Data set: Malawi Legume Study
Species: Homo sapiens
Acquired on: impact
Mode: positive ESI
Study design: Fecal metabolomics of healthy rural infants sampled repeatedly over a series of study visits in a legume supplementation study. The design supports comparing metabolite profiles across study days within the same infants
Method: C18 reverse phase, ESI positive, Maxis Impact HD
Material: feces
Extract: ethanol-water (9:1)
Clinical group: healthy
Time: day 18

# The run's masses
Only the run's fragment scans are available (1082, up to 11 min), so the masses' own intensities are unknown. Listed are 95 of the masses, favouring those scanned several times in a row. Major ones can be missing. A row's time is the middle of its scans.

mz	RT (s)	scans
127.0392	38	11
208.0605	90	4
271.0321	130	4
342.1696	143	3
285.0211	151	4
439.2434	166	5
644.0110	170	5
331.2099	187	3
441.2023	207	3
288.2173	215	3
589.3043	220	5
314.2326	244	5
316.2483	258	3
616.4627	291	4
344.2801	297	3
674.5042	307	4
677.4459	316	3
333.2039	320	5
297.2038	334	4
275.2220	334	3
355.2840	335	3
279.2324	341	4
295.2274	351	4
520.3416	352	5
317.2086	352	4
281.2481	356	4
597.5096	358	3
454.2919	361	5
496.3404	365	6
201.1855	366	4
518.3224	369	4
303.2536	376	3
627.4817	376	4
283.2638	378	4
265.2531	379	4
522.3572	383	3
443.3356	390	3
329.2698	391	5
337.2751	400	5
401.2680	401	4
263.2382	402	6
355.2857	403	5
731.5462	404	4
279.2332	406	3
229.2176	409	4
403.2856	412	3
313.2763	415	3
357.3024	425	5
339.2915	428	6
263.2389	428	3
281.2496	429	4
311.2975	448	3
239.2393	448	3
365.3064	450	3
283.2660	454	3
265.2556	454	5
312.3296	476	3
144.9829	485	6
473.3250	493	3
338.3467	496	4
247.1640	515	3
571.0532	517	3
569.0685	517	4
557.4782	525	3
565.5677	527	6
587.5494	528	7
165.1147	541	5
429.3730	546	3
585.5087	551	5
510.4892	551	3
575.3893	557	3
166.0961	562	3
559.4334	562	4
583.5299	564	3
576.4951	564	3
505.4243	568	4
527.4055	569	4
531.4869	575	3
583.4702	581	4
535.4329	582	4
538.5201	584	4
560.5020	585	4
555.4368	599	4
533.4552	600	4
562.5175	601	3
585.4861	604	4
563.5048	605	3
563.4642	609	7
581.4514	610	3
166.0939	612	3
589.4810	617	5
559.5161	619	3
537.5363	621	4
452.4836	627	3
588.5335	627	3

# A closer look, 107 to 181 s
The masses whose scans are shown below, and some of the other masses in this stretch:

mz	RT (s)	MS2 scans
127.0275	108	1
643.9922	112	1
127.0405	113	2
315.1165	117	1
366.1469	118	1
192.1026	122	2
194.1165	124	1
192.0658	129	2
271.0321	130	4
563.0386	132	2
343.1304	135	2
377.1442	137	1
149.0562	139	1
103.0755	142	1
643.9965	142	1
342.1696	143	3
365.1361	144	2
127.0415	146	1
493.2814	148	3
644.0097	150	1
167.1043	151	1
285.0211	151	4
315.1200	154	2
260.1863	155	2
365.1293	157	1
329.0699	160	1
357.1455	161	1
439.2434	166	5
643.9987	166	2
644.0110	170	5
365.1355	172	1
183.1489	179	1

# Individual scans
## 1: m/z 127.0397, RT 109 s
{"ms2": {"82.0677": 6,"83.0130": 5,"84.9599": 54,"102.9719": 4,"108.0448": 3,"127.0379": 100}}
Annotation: Ion formula probably C6H7O3+. A better scan would help confirm this.

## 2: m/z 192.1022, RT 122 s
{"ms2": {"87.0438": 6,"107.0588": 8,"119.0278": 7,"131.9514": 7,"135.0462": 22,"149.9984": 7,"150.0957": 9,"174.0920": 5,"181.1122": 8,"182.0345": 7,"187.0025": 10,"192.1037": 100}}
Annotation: The ion is C11H14NO2+. A better scan would help confirm this.

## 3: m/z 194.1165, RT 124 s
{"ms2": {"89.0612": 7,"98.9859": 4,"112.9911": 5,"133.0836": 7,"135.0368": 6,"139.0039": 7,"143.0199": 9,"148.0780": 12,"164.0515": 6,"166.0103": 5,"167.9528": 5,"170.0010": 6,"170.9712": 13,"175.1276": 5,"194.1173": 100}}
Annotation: Ion formula probably C11H16NO2+. A better scan would help confirm this.

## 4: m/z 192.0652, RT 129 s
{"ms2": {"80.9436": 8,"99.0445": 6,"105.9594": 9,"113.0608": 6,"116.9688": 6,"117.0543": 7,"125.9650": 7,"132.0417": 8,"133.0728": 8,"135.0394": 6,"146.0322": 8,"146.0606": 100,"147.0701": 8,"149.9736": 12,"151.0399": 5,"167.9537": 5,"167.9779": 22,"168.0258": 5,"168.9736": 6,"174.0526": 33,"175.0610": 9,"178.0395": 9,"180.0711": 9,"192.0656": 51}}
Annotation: Ion C10H10NO3+, likely [M+H]+ of C10H9NO3; structure open. A better scan would help confirm this. Estimated probability 0.87.
Peaks:
  99.0445 = C5H7O2+ loss of C5H3NO
  146.0606 = C9H8NO+ loss of CH2O2
  151.0399 = C8H7O3+ loss of C2H3N
  192.0656 = precursor
Structure candidates for C10H9NO3 [M+H]+, most likely first:
  (2-oxo-2,3-dihydro-1H-indol-3-yl)acetic acid, O=C(O)CC1C(O)=Nc2ccccc21 0.13
  5-hydroxyindole-3-acetic acid, O=C(O)Cc1c[nH]c2ccc(O)cc12 0.05
  other 0.82

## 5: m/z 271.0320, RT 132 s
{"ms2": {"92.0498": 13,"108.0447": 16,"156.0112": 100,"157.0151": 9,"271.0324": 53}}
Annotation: [M+H]+ of C9H10N4O2S2: sulfamethizole, Cc1nnc(NS(=O)(=O)c2ccc(N)cc2)s1. Estimated probability 0.94. Class: Benzene and substituted derivatives.
Peaks:
  92.0498 = C6H6N+ (*c1ccc(N)cc1)
  108.0447 = C6H6NO+ loss of C3H5N3OS2
  156.0112 = C6H6NO2S+ (*S(=O)(=O)c1ccc(N)cc1)
  271.0324 = precursor
Structure candidates for C9H10N4O2S2 [M+H]+, most likely first:
  sulfamethizole, Cc1nnc(NS(=O)(=O)c2ccc(N)cc2)s1 0.94
  other 0.06

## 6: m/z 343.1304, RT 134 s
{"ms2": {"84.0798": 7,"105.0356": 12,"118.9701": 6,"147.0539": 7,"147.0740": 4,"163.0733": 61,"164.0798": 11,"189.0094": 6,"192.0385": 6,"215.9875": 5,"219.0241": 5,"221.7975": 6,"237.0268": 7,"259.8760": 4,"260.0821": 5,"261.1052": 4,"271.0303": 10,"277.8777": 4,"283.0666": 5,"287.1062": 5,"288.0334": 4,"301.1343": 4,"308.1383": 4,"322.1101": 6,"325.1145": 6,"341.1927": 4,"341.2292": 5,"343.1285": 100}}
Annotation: Ion formula probably C18H19N2O5+. A better scan would help confirm this. Estimated probability 0.72.
Peaks:
  84.0798 = C5H10N+
  105.0356 = C7H5O+
  163.0733 = C5H11N2O4+ loss of C13H8O
  261.1052 = C17H13N2O+
  287.1062 = C15H15N2O4+ loss of C3H4O
  343.1285 = precursor

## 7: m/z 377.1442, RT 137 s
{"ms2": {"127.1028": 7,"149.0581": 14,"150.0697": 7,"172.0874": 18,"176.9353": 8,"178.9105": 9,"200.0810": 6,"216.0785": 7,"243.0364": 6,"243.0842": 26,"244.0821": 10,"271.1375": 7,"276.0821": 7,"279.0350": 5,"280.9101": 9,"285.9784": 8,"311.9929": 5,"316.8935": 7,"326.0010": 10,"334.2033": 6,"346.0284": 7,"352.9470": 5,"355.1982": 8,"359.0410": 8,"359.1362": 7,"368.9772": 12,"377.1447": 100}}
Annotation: Tentatively Riboflavin, Cc1cc2nc3c(=O)[nH]c(=O)nc-3n(CC(O)C(O)C(O)CO)c2cc1C (C17H20N4O6, [M+H]+).

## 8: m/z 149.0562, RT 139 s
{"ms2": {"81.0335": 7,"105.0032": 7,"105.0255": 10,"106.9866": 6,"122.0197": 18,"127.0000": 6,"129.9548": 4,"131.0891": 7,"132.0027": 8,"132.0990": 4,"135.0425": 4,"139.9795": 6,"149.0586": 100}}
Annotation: Ion formula probably C7H10NaO2+. A better scan would help confirm this.

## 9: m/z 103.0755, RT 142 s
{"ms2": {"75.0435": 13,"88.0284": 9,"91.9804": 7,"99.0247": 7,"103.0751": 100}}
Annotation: Ion C5H11O2+, likely [M+H]+ of C5H10O2; structure open.

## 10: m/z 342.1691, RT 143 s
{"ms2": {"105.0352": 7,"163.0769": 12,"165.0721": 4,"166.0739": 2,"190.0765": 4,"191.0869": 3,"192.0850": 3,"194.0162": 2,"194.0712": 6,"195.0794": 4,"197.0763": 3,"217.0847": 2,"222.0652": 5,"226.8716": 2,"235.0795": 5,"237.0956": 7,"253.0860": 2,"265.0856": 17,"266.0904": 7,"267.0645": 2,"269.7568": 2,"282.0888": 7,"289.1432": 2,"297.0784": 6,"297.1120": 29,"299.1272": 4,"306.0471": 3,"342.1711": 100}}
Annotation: The ion is C20H24NO4+. Estimated probability 1.00.
Peaks:
  105.0352 = C7H5O+
  163.0769 = C10H11O2+ loss of C10H13NO2
  165.0721 = C13H9+ loss of C7H15NO4
  191.0869 = C15H11+ loss of C5H13NO4
  195.0794 = C14H11O+ loss of C6H13NO3
  217.0847 = C13H13O3+ loss of C7H11NO
  253.0860 = C16H13O3+ loss of C4H11NO
  265.0856 = C17H13O3+
  289.1432 = C17H21O4+ loss of C3H3N
  297.1120 = C18H17O4+ loss of C2H7N
  299.1272 = C18H19O4+ loss of C2H5N
  342.1711 = precursor

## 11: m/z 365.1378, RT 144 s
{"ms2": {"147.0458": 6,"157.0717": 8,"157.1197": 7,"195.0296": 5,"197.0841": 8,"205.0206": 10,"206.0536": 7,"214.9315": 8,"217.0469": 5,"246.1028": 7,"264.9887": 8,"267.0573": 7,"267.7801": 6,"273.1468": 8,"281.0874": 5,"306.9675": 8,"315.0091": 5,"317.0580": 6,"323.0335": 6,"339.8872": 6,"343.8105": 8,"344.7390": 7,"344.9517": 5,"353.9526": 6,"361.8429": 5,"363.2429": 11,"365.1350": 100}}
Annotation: Ion formula probably C20H22NaO5+. Another ion of the same compound would help confirm this.

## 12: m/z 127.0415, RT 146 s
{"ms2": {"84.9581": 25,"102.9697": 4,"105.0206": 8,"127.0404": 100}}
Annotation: Reads as inorganic or metal-containing ion. A better scan would help confirm this. Estimated probability 0.63.

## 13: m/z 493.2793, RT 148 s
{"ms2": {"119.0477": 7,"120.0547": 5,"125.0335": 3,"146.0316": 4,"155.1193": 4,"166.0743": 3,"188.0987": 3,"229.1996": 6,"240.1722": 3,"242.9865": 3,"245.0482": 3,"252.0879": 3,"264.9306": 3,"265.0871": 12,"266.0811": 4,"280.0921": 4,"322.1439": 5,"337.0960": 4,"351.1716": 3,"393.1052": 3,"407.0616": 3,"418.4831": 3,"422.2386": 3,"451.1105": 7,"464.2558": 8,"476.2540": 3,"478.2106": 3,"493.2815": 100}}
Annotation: [M+H]+ of C28H36N4O4; a weak lead is O=C1C2c3cc(ccc3OC2c2ccc(O)cc2)C2CC(O)=NCCCN1CCCCNCCCN2 or something close to it. A better scan would help confirm this. Estimated probability 0.51.
Peaks:
  120.0547 = C6H6N3+
  125.0335 = C5H5N2O2+
  155.1193 = C8H15N2O+
  240.1722 = C12H22N3O2+
  265.0871 = C17H13O3+
  266.0811 = C16H12NO3+
  322.1439 = C20H20NO3+ loss of C8H17N3O
  337.0960 = C17H13N4O4+ loss of C11H24
  351.1716 = C21H23N2O3+ loss of C7H14N2O
  422.2386 = C26H32NO4+ loss of C2H5N3
  464.2558 = C27H34N3O4+ loss of CH3N
  476.2540 = C28H34N3O4+ loss of NH3
  493.2815 = precursor
Structure candidates for C28H36N4O4 [M+H]+, most likely first:
  O=C1C2c3cc(ccc3OC2c2ccc(O)cc2)C2CC(O)=NCCCN1CCCCNCCCN2 0.34
  O=C1CC2NCCCNCCCCN(CCCN1)C(=O)C1c3c(cccc32)OC1c1ccc(O)cc1 0.10
  O=C1CC2NCCCNCCCCN(CCCN1)C(=O)C=Cc1ccc(O)c(c1)Oc1ccc2cc1 0.05
  other 0.51

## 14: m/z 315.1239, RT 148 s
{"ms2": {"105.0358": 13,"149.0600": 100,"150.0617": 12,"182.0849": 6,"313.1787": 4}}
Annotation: Likely Diethylene glycol dibenzoate, O=C(OCCOCCOC(=O)c1ccccc1)c1ccccc1 (C18H18O5, [M+H]+). Estimated probability 0.85.
Peaks:
  105.0358 = C7H5O+ benzoyl
  149.0600 = C9H9O2+ (*CCOC(=O)c1ccccc1)
Structure candidates for C18H18O5 [M+H]+, most likely first:
  Diethylene glycol dibenzoate, O=C(OCCOCCOC(=O)c1ccccc1)c1ccccc1 0.85
  other 0.15

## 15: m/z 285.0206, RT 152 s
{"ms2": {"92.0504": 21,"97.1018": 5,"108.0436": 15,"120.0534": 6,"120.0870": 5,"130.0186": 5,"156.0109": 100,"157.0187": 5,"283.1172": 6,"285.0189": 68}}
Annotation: Likely Sulfachloropyridazine, Nc1ccc(S(=O)(=O)Nc2ccc(Cl)nn2)cc1 (C10H9ClN4O2S, [M+H]+). Estimated probability 0.86. Class: Benzene and substituted derivatives.
Peaks:
  92.0504 = C6H6N+ (*c1ccc(N)cc1)
  156.0109 = C6H6NO2S+ (*S(=O)(=O)c1ccc(N)cc1)
  285.0189 = precursor
Structure candidates for C10H9ClN4O2S [M+H]+, most likely first:
  Sulfachloropyridazine, Nc1ccc(S(=O)(=O)Nc2ccc(Cl)nn2)cc1 0.86
  Sulfaclozine, Nc1ccc(S(=O)(=O)Nc2cncc(Cl)n2)cc1 0.04
  other 0.10

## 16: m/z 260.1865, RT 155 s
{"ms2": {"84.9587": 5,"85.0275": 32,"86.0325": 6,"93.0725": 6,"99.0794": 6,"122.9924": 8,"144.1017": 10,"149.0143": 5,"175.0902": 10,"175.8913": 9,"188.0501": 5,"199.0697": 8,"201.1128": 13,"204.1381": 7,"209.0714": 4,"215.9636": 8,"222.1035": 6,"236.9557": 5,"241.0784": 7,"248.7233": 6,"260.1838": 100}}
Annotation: Ion formula probably C13H26NO4+.

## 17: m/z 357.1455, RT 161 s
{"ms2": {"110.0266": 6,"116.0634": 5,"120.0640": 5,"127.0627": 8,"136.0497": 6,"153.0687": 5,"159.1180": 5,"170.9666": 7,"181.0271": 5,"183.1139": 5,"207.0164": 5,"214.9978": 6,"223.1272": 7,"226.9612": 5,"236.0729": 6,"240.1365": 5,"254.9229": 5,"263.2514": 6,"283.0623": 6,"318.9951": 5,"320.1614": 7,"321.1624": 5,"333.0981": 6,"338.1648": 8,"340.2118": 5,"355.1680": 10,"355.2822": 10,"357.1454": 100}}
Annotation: Ion formula probably C19H21N2O5+. A better scan would help confirm this.

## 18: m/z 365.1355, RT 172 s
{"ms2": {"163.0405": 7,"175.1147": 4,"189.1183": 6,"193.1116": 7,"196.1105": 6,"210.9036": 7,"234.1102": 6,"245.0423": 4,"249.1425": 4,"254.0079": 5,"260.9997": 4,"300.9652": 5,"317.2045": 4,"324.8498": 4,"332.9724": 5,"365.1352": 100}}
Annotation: The ion is C20H22NaO5+. Another ion of the same compound would help confirm this.

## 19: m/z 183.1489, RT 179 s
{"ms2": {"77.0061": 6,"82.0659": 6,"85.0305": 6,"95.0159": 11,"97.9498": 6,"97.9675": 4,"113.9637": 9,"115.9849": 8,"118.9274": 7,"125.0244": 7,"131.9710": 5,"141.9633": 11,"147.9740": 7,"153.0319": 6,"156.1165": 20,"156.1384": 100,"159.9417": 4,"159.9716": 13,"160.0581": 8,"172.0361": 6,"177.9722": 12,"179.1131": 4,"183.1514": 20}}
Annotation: Ion C10H19N2O+, likely [M+H]+ of C10H18N2O; structure open. A better scan would help confirm this. Estimated probability 0.83.
Peaks:
  82.0659 = C5H8N+ loss of C5H11NO
  156.1384 = C9H18NO+ loss of HCN
  183.1514 = precursor

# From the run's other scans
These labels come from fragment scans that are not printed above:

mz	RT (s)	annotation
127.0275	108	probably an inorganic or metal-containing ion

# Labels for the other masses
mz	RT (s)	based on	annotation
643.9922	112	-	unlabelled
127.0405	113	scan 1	tentatively C6H7O3+
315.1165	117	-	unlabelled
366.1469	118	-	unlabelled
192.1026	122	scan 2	probably C11H14NO2+
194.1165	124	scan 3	tentatively C11H16NO2+
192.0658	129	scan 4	probably C10H9NO3 [M+H]+
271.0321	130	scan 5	sulfamethizole, C9H10N4O2S2 [M+H]+, often an added standard
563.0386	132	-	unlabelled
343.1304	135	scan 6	tentatively C18H19N2O5+
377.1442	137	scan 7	tentatively Riboflavin, C17H20N4O6 [M+H]+
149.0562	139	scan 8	tentatively C7H10NaO2+
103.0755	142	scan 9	probably C5H10O2 [M+H]+
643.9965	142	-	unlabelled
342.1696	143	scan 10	C20H24NO4+
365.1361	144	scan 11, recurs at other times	tentatively C20H22NaO5+ (perhaps background, or a peak's tail)
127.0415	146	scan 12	probably an inorganic or metal-containing ion
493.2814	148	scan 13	tentatively O=C1C2c3cc(ccc3OC2c2ccc(O)cc2)C2CC(O)=NCCCN1CCCCNCCCN2 or an isomer, C28H36N4O4 [M+H]+
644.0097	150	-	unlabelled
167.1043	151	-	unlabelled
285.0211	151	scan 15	likely Sulfachloropyridazine, C10H9ClN4O2S [M+H]+, often an added standard
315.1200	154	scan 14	likely Diethylene glycol dibenzoate, C18H18O5 [M+H]+, usually a lab contaminant
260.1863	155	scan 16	tentatively C13H26NO4+
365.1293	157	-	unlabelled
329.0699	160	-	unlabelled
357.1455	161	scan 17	tentatively C19H21N2O5+
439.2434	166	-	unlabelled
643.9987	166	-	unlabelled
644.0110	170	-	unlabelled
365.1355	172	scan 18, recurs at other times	probably C20H22NaO5+ (perhaps background, or a peak's tail)
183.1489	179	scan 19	probably C10H18N2O [M+H]+